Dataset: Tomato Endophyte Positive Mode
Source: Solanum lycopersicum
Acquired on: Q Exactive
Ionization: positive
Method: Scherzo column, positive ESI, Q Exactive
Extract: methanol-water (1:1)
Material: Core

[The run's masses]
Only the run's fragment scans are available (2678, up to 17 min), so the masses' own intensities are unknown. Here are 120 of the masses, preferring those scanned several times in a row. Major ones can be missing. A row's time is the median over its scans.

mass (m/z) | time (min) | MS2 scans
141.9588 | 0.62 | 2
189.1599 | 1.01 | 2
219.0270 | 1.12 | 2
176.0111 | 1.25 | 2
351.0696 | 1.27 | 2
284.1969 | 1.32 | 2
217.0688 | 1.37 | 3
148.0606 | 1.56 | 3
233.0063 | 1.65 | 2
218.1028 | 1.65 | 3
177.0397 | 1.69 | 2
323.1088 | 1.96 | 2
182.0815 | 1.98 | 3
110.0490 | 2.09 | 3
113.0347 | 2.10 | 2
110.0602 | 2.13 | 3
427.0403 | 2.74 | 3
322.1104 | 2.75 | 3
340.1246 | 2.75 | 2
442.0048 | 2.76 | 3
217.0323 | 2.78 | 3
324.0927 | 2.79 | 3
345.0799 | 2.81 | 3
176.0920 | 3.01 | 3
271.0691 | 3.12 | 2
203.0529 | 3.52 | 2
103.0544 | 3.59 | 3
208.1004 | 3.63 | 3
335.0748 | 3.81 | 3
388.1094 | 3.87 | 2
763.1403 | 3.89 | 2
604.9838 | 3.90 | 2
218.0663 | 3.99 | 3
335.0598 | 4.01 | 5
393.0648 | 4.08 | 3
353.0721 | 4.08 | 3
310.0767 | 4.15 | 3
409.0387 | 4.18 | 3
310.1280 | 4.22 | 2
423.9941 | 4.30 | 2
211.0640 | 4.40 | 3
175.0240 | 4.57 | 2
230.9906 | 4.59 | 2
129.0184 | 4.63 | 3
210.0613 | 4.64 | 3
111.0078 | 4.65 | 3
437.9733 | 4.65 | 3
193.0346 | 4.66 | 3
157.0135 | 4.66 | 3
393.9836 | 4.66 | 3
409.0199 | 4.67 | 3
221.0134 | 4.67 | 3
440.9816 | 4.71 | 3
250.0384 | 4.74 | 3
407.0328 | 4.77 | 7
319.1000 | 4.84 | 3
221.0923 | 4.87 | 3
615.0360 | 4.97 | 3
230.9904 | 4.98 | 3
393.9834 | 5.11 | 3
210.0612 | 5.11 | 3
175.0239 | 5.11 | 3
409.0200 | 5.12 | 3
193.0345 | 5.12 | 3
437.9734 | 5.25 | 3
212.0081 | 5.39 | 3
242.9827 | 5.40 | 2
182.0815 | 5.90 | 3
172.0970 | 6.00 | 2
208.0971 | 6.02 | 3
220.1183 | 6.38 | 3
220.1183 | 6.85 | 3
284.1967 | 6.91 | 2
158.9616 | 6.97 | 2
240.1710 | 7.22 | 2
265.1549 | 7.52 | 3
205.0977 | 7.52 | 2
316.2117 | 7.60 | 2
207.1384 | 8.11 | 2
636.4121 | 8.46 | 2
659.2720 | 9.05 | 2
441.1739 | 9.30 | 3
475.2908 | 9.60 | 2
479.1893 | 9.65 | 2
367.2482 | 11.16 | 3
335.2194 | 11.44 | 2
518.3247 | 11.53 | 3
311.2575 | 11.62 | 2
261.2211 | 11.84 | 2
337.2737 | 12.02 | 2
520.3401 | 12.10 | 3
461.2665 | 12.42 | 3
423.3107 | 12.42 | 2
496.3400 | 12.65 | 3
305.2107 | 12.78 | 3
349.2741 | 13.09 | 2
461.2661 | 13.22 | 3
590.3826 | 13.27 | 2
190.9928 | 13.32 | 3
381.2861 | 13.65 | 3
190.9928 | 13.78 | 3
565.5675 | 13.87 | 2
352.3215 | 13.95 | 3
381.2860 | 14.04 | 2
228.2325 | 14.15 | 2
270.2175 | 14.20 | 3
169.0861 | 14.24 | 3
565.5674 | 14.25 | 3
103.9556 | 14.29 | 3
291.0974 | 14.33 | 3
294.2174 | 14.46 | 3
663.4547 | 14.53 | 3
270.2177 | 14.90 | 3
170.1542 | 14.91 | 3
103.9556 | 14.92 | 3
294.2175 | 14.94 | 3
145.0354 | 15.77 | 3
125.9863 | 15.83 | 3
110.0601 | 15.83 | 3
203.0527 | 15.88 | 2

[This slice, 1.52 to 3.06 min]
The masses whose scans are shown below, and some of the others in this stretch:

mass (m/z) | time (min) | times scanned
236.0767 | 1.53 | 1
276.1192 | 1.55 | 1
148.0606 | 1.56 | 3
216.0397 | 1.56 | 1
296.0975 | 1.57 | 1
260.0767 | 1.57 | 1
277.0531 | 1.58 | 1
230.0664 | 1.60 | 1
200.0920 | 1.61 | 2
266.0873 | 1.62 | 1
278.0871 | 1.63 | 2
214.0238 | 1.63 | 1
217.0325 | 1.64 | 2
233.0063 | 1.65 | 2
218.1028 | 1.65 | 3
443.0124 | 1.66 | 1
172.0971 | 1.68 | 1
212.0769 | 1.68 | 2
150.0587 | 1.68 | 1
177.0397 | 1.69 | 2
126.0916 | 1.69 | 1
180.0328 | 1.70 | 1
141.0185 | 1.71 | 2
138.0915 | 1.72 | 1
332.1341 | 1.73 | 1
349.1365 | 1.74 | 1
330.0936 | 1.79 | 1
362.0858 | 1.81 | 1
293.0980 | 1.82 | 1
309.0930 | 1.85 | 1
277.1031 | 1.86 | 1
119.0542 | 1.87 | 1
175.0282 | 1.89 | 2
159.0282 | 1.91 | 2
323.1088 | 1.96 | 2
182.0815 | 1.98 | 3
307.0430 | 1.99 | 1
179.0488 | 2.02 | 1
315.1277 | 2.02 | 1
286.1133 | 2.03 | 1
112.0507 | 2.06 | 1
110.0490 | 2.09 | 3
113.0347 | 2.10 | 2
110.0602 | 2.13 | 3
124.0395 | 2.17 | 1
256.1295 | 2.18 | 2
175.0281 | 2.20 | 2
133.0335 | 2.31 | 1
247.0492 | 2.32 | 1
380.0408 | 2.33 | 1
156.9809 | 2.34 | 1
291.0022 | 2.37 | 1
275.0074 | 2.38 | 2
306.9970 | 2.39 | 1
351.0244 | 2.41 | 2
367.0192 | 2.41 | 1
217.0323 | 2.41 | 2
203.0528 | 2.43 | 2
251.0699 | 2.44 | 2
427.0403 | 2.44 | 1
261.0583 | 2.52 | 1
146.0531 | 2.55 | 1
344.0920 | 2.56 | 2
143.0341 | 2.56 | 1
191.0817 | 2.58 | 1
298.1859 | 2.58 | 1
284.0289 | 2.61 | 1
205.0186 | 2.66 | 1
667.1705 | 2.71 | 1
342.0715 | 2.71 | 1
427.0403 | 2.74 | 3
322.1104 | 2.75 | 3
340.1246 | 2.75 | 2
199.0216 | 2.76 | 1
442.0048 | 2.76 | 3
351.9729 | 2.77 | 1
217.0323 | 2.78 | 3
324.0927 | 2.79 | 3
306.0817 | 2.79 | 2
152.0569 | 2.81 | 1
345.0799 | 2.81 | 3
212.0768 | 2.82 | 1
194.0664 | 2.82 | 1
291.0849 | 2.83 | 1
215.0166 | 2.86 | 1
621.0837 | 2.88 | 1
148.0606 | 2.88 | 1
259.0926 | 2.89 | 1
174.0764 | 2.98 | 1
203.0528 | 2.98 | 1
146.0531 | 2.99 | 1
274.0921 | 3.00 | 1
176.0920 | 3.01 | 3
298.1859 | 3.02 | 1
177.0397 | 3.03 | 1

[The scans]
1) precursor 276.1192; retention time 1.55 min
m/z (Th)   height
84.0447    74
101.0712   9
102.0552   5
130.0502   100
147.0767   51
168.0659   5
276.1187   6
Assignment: Neutral formula C10H17N3O6 ([M+H]+); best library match gamma-Glutamylglutamine, SMILES N=C(O)CCC(N=C(O)CCC(N)C(=O)O)C(=O)O. Alternative with the same formula: Glu-Gln (NC(=O)CCC(NC(=O)C(N)CCC(=O)O)C(=O)O).
Fragment ions: 84.0447 = C4H6NO+; 101.0712 = C4H9N2O+; 102.0552 = C4H8NO2+; 130.0502 = C5H8NO3+; 147.0767 = C5H11N2O3+; 168.0659 = C8H10NO3+; 276.1187 = C10H18N3O6+ precursor

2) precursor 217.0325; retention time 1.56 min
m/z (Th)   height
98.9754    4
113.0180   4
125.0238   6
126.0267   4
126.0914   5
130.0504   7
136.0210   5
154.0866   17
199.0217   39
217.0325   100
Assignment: Likely formula C6H10O7 ([M+Na]+, ion C6H10NaO7+).
Fragment ions: 125.0238 = C6H5O3+; 199.0217 = C6H8NaO6+ loss of H2O; 217.0325 = C6H10NaO7+ precursor

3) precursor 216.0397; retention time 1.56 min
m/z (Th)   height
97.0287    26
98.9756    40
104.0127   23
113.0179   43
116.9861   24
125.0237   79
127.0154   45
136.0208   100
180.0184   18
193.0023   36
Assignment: Losses from the precursor: 2 H2O to 180.0184. Low-mass fragments fit 125.0237 C6H5O3+, 97.0287 C5H5O2+.

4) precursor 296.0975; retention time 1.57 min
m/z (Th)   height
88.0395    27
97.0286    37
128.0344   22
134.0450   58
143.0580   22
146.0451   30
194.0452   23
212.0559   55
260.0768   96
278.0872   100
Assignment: Likely formula C10H17NO9 ([M+H]+, ion C10H18NO9+). Likely class: Carboxylic acids and derivatives.
Structure candidates for C10H17NO9 [M+H]+, most likely first: O=C(O)CC(NCC(=O)C(O)C(O)C(O)CO)C(=O)O (27%); O=C(O)CC(NCC1(O)OC(CO)C(O)C1O)C(=O)O (6%); none of these (67%)
Fragment ions: 88.0395 = C3H6NO2+; 97.0286 = C5H5O2+; 128.0344 = C5H6NO3+; 134.0450 = C4H8NO4+; 146.0451 = C5H8NO4+; 194.0452 = C9H8NO4+; 212.0559 = C9H10NO5+; 260.0768 = C10H14NO7+ loss of 2 H2O; 278.0872 = C10H16NO8+ loss of H2O

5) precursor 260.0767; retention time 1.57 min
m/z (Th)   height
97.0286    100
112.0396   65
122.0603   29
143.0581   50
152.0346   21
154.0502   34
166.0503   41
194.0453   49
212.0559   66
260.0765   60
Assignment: Comes out with scan 4, and together they fit one molecule, C10H17NO9, as [M+H]+ there and [M+H-2H2O]+ here. The ion is then C10H14NO7+.
Fragment ions: 97.0286 = C5H5O2+; 112.0396 = C5H6NO2+; 122.0603 = C7H8NO+; 152.0346 = C7H6NO3+; 154.0502 = C7H8NO3+; 166.0503 = C8H8NO3+ loss of C2H6O4; 194.0453 = C9H8NO4+; 212.0559 = C9H10NO5+ loss of CH4O2; 260.0765 = C10H14NO7+ precursor

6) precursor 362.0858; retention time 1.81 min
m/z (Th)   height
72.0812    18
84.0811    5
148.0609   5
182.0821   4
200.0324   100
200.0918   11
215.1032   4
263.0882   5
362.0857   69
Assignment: Losses from the precursor: C6H10O5 to 200.0324. Low-mass fragments fit 72.0812 C4H10N+.

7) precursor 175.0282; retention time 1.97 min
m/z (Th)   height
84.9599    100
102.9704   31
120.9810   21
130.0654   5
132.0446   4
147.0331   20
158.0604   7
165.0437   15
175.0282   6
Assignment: Reads as calcium adduct ion (CaC5H11O4+).

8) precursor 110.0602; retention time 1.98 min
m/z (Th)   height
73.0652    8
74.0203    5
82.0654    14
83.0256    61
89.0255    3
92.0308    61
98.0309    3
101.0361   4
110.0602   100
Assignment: Tentative composition C6H8NO+. Some main peaks are unassigned, so the spectrum may be mixed.

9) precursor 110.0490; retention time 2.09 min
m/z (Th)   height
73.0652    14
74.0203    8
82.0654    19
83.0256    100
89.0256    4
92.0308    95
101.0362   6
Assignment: Unknown.

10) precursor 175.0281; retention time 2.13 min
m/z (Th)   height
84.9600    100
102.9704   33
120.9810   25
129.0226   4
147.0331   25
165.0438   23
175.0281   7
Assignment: Reads as calcium adduct ion (CaC5H11O4+).

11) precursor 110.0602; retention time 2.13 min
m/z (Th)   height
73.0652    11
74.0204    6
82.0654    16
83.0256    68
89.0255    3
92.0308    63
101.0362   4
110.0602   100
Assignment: Tentative composition C6H8NO+. Some main peaks are unassigned, so the spectrum may be mixed.

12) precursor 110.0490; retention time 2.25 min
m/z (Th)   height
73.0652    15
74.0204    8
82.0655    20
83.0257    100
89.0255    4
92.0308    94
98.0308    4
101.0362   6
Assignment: No confident match or formula.

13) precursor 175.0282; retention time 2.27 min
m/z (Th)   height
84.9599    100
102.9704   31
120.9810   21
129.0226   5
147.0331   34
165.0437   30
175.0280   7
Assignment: Reads as calcium adduct ion (CaC5H11O4+).

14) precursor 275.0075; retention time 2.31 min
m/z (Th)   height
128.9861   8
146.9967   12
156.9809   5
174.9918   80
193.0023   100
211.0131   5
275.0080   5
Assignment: Reads as metal adduct ion.

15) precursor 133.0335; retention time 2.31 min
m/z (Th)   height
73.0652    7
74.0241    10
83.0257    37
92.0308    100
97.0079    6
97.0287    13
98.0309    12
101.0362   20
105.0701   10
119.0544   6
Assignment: Low-mass fragments fit 73.0652 C4H9O+.

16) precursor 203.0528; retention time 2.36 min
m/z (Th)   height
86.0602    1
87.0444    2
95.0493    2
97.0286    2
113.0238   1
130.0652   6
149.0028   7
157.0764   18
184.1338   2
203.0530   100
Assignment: Tentative composition C6H12NaO6+. This scan alone may not settle the call.

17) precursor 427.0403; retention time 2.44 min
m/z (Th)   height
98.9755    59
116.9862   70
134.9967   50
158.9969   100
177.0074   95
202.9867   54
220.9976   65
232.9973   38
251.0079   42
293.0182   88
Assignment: Losses from the precursor: C6H8O6 to 251.0079. Ranked ion formulas (unconfirmed): C11H15N4O12S+ 0.20.

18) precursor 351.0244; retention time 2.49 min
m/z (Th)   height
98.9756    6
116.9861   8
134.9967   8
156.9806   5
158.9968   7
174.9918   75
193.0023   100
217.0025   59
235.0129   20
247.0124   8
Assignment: Reads as metal adduct ion.

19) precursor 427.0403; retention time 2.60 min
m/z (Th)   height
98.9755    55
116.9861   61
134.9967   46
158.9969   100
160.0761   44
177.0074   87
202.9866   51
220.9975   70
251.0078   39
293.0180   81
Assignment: Losses from the precursor: C6H8O6 to 251.0078. Ranked ion formulas (unconfirmed): C11H15N4O12S+ 0.21.

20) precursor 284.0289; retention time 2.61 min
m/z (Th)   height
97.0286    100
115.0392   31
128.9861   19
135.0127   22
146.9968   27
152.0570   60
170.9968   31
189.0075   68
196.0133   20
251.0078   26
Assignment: Low-mass fragments fit 97.0286 C5H5O2+.

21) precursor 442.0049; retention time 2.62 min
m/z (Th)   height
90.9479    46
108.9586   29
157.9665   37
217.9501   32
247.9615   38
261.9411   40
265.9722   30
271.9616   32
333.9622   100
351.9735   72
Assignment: Reads as inorganic or metal-containing ion.

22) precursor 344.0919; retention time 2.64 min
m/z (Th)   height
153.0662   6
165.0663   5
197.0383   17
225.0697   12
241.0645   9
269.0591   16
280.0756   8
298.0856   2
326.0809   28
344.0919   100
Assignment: Likely formula C13H17N3O6S ([M+H]+, ion C13H18N3O6S+).
Fragment ions: 153.0662 = C7H9N2O2+; 165.0663 = C8H9N2O2+; 197.0383 = C8H9N2O2S+; 225.0697 = C10H13N2O2S+; 241.0645 = C10H13N2O3S+; 269.0591 = C11H13N2O4S+ loss of C2H5NO2; 280.0756 = C12H14N3O3S+ loss of CH2O2 + H2O; 298.0856 = C12H16N3O4S+ loss of CH2O2; 326.0809 = C13H16N3O5S+ loss of H2O; 344.0919 = C13H18N3O6S+ precursor

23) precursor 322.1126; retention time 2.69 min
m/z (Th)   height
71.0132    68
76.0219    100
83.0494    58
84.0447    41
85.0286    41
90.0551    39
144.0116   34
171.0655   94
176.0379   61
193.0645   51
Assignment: Tentative composition C12H20NO9+. This scan alone may not settle the call.
Fragment ions: 71.0132 = C3H3O2+; 83.0494 = C5H7O+; 85.0286 = C4H5O2+; 171.0655 = C8H11O4+

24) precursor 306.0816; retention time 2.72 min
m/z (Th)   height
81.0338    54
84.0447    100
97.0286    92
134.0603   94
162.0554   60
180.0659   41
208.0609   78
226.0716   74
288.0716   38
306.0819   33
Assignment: Reads as calcium adduct ion (CaC5H20N3O9+).

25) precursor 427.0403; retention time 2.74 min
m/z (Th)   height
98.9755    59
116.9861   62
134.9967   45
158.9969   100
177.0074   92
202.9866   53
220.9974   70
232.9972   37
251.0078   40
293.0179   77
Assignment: Losses from the precursor: C6H8O6 to 251.0078. Ranked ion formulas (unconfirmed): C11H15N4O12S+ 0.21.

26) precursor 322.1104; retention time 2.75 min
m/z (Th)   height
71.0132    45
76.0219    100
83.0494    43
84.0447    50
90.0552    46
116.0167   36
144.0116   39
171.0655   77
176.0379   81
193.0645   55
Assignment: Ranked ion formulas (unconfirmed): C16H20NO4S+ 0.84. The first would be C16H19NO4S as [M+H]+. Under C16H20NO4S+: assigned ions: 193.0645 C14H9O+, 176.0379 C6H10NO3S+, 171.0655 C8H11O4+, 144.0116 C5H6NO2S+, 116.0167 C4H6NOS+, 90.0552 C3H8NO2+, 84.0447 C4H6NO+, 83.0494 C5H7O+, 76.0219 C2H6NS+, 71.0132 C3H3O2+.

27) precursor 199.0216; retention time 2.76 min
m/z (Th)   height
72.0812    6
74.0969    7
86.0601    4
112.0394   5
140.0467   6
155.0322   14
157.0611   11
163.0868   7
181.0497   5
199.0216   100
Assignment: Likely formula C6H8O6 ([M+Na]+, ion C6H8NaO6+).

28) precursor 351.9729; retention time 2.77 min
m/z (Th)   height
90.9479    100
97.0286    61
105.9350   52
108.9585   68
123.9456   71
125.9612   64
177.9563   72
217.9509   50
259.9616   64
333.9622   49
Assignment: Reads as inorganic or metal-containing ion.

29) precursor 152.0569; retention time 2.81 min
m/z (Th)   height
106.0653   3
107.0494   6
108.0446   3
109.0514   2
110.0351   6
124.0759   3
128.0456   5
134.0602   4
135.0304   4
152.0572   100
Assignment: Composition C5H6N5O+; not identified further.

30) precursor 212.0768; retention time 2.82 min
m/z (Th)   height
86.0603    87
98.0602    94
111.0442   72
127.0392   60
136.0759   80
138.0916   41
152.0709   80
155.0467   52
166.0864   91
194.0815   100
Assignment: Tentative composition C6H14NO7+. Another ion of the same compound would help confirm this.

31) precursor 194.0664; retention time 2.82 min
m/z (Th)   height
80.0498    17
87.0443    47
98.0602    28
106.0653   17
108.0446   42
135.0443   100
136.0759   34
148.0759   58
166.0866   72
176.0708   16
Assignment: Appears at about the same time as scan 27, and together they fit one molecule, C6H8O6, as [M+Na]+ there and [M+NH4]+ here. So this ion is probably C6H12NO6+.

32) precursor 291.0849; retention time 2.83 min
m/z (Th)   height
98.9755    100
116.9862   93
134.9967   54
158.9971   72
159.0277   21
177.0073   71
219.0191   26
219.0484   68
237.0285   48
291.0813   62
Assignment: Tentative composition C10H20KO7+. Another ion of the same compound would help confirm this. Some main peaks are unassigned, so the spectrum may be mixed.

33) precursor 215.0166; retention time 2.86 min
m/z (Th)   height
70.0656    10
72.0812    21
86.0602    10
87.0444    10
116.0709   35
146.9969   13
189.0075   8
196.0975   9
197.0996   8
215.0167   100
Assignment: Reads as inorganic or metal-containing ion. This scan alone may not settle the call.

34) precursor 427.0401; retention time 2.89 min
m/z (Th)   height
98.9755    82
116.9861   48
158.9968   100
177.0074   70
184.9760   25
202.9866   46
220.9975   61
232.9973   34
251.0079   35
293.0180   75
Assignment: Losses from the precursor: C6H8O6 to 251.0079. Ranked ion formulas (unconfirmed): C10H21O14P2+ 0.60; C11H15N4O12S+ 0.19. The first would be C10H20O14P2 as [M+H]+. Under C10H21O14P2+: fragment formulas: 293.0180 C6H15O9P2+, 251.0079 C4H13O8P2+, 232.9973 C4H11O7P2+, 220.9975 C3H11O7P2+, 202.9866 C3H9O6P2+, 184.9760 C3H7O5P2+, 177.0074 C2H11O5P2+, 158.9968 C2H9O4P2+, 116.9861 H7O3P2+.

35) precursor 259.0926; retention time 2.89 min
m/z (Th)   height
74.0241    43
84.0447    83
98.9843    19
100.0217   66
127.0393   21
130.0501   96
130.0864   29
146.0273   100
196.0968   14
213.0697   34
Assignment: Composition C10H15N2O6+; not identified further. This scan alone may not settle the call.
Fragment ions: 74.0241 = C2H4NO2+; 84.0447 = C4H6NO+; 127.0393 = C6H7O3+; 130.0501 = C5H8NO3+; 130.0864 = C6H12NO2+

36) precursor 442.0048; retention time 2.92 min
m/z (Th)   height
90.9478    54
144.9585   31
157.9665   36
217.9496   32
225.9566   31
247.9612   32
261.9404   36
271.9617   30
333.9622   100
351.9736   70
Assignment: Reads as inorganic or metal-containing ion.

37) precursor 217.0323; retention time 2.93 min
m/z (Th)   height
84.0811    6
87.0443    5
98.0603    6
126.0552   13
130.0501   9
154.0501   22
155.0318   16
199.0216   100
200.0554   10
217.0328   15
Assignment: Likely formula C6H10O7 ([M+Na]+, ion C6H10NaO7+). This scan alone may not settle the call.
Structure candidates for C6H10O7 [M+Na]+, most likely first: 2,3,4,5-tetrahydroxy-6-oxohexanoic acid, O=CC(O)C(O)C(O)C(O)C(=O)O (26%); Glucuronic acid, O=C(O)C1OC(O)C(O)C(O)C1O (6%); beta-fructuronic acid, O=C(O)C1OC(O)(CO)C(O)C1O (3%); none of these (65%)
Fragment ions: 87.0443 = C4H7O2+; 155.0318 = C5H8NaO4+ loss of CH2O3; 199.0216 = C6H8NaO6+ loss of H2O; 217.0328 = C6H10NaO7+ precursor

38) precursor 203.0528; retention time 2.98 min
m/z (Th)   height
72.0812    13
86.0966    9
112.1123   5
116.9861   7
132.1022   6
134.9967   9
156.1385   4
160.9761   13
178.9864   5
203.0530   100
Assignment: Unknown.

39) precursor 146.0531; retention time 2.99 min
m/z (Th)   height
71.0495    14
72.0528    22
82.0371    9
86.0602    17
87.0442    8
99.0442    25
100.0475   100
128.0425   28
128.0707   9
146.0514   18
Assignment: Composition C6H9O4+; not identified further. What was isolated is the M+1 isotope of that ion.

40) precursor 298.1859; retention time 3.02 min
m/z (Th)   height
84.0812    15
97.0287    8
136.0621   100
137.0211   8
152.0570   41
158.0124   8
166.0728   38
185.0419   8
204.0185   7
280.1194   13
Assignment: Low-mass fragments fit 97.0287 C5H5O2+, 84.0812 C5H10N+. Often a marker: 84.0812 (lysine or pipecolate immonium); isomers are possible.

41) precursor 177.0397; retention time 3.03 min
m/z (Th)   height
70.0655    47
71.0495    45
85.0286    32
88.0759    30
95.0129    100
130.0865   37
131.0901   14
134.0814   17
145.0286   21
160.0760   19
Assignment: Low-mass fragments fit 85.0286 C4H5O2+, 71.0495 C4H7O+.

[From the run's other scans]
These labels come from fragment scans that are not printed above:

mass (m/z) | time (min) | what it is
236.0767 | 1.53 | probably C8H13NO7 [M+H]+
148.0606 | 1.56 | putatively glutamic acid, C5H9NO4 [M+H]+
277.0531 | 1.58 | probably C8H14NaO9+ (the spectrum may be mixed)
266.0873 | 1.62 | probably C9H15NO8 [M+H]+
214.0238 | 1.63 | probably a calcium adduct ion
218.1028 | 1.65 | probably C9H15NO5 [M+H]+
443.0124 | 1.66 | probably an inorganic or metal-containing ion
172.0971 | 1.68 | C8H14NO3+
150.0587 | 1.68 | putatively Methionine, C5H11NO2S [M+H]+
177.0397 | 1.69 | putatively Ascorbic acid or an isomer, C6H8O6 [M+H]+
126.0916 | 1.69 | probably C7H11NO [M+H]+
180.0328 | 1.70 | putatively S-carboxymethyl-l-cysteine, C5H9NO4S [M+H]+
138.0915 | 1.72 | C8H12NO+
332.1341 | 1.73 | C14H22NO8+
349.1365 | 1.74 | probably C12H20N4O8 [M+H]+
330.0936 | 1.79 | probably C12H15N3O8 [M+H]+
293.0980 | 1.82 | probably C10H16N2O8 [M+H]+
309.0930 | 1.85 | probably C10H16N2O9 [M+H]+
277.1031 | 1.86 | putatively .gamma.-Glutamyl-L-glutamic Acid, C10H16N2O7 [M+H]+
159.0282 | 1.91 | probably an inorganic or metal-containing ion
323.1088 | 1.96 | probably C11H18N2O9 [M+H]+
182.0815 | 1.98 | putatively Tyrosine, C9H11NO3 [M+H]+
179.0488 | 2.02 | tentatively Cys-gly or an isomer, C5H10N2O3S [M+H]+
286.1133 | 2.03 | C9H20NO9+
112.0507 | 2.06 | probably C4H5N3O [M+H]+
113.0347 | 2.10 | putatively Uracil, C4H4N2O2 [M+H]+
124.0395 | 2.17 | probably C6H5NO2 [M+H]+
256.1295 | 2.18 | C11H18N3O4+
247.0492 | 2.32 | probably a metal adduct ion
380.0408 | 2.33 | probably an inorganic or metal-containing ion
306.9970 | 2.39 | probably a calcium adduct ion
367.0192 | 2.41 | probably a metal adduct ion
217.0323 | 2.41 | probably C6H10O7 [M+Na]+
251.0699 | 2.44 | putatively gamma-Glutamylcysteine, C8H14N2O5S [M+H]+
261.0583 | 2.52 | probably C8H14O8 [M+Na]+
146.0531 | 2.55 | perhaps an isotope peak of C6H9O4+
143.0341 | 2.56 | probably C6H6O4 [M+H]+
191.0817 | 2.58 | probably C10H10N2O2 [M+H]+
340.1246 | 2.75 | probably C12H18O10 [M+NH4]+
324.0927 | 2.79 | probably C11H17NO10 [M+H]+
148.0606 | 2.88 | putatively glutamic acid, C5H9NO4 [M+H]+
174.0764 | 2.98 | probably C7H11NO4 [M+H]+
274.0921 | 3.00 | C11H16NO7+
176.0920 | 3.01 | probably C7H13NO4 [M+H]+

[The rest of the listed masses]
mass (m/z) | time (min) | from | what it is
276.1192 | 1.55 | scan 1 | putatively gamma-Glutamylglutamine or an isomer, C10H17N3O6 [M+H]+
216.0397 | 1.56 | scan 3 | not assigned
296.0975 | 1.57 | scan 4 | probably C10H17NO9 [M+H]+
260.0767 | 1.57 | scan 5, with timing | probably [M+H-2H2O]+ of the molecule that gives 296.0975 (C10H17NO9)
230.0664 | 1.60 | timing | probably [M+H-2H2O]+ of the molecule that gives 266.0873 (C9H15NO8)
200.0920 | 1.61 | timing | probably [M+H-H2O]+ of the molecule that gives 218.1028 (C9H15NO5)
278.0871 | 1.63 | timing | probably [M+H-H2O]+ of the molecule that gives 296.0975 (C10H17NO9)
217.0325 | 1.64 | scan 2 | probably C6H10O7 [M+Na]+
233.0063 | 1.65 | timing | probably [M+K]+ of the molecule that gives 217.0325 (C6H10O7)
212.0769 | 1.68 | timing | probably [M+NH4]+ of the molecule that gives 217.0325 (C6H10O7)
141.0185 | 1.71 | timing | probably [M+H-2H2O]+ of the molecule that gives 177.0397 (putatively Ascorbic acid or an isomer)
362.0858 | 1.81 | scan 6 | not assigned
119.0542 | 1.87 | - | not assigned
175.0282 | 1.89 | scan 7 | probably a calcium adduct ion
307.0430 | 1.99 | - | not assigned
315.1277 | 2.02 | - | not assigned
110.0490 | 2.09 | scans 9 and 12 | not assigned
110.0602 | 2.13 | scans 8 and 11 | tentatively C6H8NO+ (the spectrum may be mixed)
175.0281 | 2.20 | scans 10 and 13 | probably a calcium adduct ion
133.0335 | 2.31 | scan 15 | not assigned
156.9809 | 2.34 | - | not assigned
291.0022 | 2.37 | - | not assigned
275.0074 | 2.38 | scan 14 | probably a metal adduct ion
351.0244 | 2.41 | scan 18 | probably a metal adduct ion
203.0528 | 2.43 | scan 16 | tentatively C6H12NaO6+
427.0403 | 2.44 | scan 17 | not assigned
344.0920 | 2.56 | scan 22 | probably C13H17N3O6S [M+H]+
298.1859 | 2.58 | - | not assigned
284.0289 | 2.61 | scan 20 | not assigned
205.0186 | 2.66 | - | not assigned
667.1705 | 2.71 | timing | probably [2M+Na]+ of the molecule that gives 340.1246 (C12H18O10)
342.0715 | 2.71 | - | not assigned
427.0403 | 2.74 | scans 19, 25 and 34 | not assigned
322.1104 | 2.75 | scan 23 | tentatively C12H20NO9+
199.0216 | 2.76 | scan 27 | probably C6H8O6 [M+Na]+
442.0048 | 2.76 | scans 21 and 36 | probably an inorganic or metal-containing ion
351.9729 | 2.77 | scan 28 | probably an inorganic or metal-containing ion
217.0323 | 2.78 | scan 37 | probably C6H10O7 [M+Na]+
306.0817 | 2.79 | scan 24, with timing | probably [M+H-H2O]+ of the molecule that gives 324.0927 (C11H17NO10)
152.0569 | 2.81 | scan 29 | probably C5H6N5O+
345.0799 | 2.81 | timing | probably [M+Na]+ of the molecule that gives 340.1246 (C12H18O10)
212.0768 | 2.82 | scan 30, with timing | probably [M+NH4]+ of the molecule that gives 217.0323 (C6H10O7)
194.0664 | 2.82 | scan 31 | tentatively C6H12NO6+
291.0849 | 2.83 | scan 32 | tentatively C10H20KO7+ (the spectrum may be mixed)
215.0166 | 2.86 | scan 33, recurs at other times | probably an inorganic or metal-containing ion (perhaps background, or a peak's tail)
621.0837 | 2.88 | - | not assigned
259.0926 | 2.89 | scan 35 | probably C10H15N2O6+
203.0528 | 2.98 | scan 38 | not assigned
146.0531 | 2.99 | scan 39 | perhaps an isotope peak of C6H9O4+
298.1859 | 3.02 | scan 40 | not assigned
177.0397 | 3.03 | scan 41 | not assigned

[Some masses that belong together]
- At 1.57 min, 3 masses probably come from one molecule, C10H17NO9: 296.0975 [M+H]+, 278.0871 [M+H-H2O]+ and 260.0767 [M+H-2H2O]+.
- At 1.62 min, 2 masses probably come from one molecule, C9H15NO8: 266.0873 [M+H]+ and 230.0664 [M+H-2H2O]+.
- At 1.64 min, 3 masses probably come from one molecule, C6H10O7: 217.0325 [M+Na]+, 212.0769 [M+NH4]+ and 233.0063 [M+K]+.
- At 1.65 min, 2 masses probably come from one molecule, C9H15NO5: 218.1028 [M+H]+ and 200.0920 [M+H-H2O]+.
- At 1.69 min, 2 masses probably come from one molecule, putatively Ascorbic acid or an isomer (C6H8O6): 177.0397 [M+H]+ and 141.0185 [M+H-2H2O]+.
- At 2.75 min, 3 masses probably come from one molecule, C12H18O10: 340.1246 [M+NH4]+, 345.0799 [M+Na]+ and 667.1705 [2M+Na]+.
- At 2.78 min, 2 masses probably come from one molecule, C6H10O7: 217.0323 [M+Na]+ and 212.0768 [M+NH4]+.
- At 2.79 min, 2 masses probably come from one molecule, C11H17NO10: 324.0927 [M+H]+ and 306.0817 [M+H-H2O]+.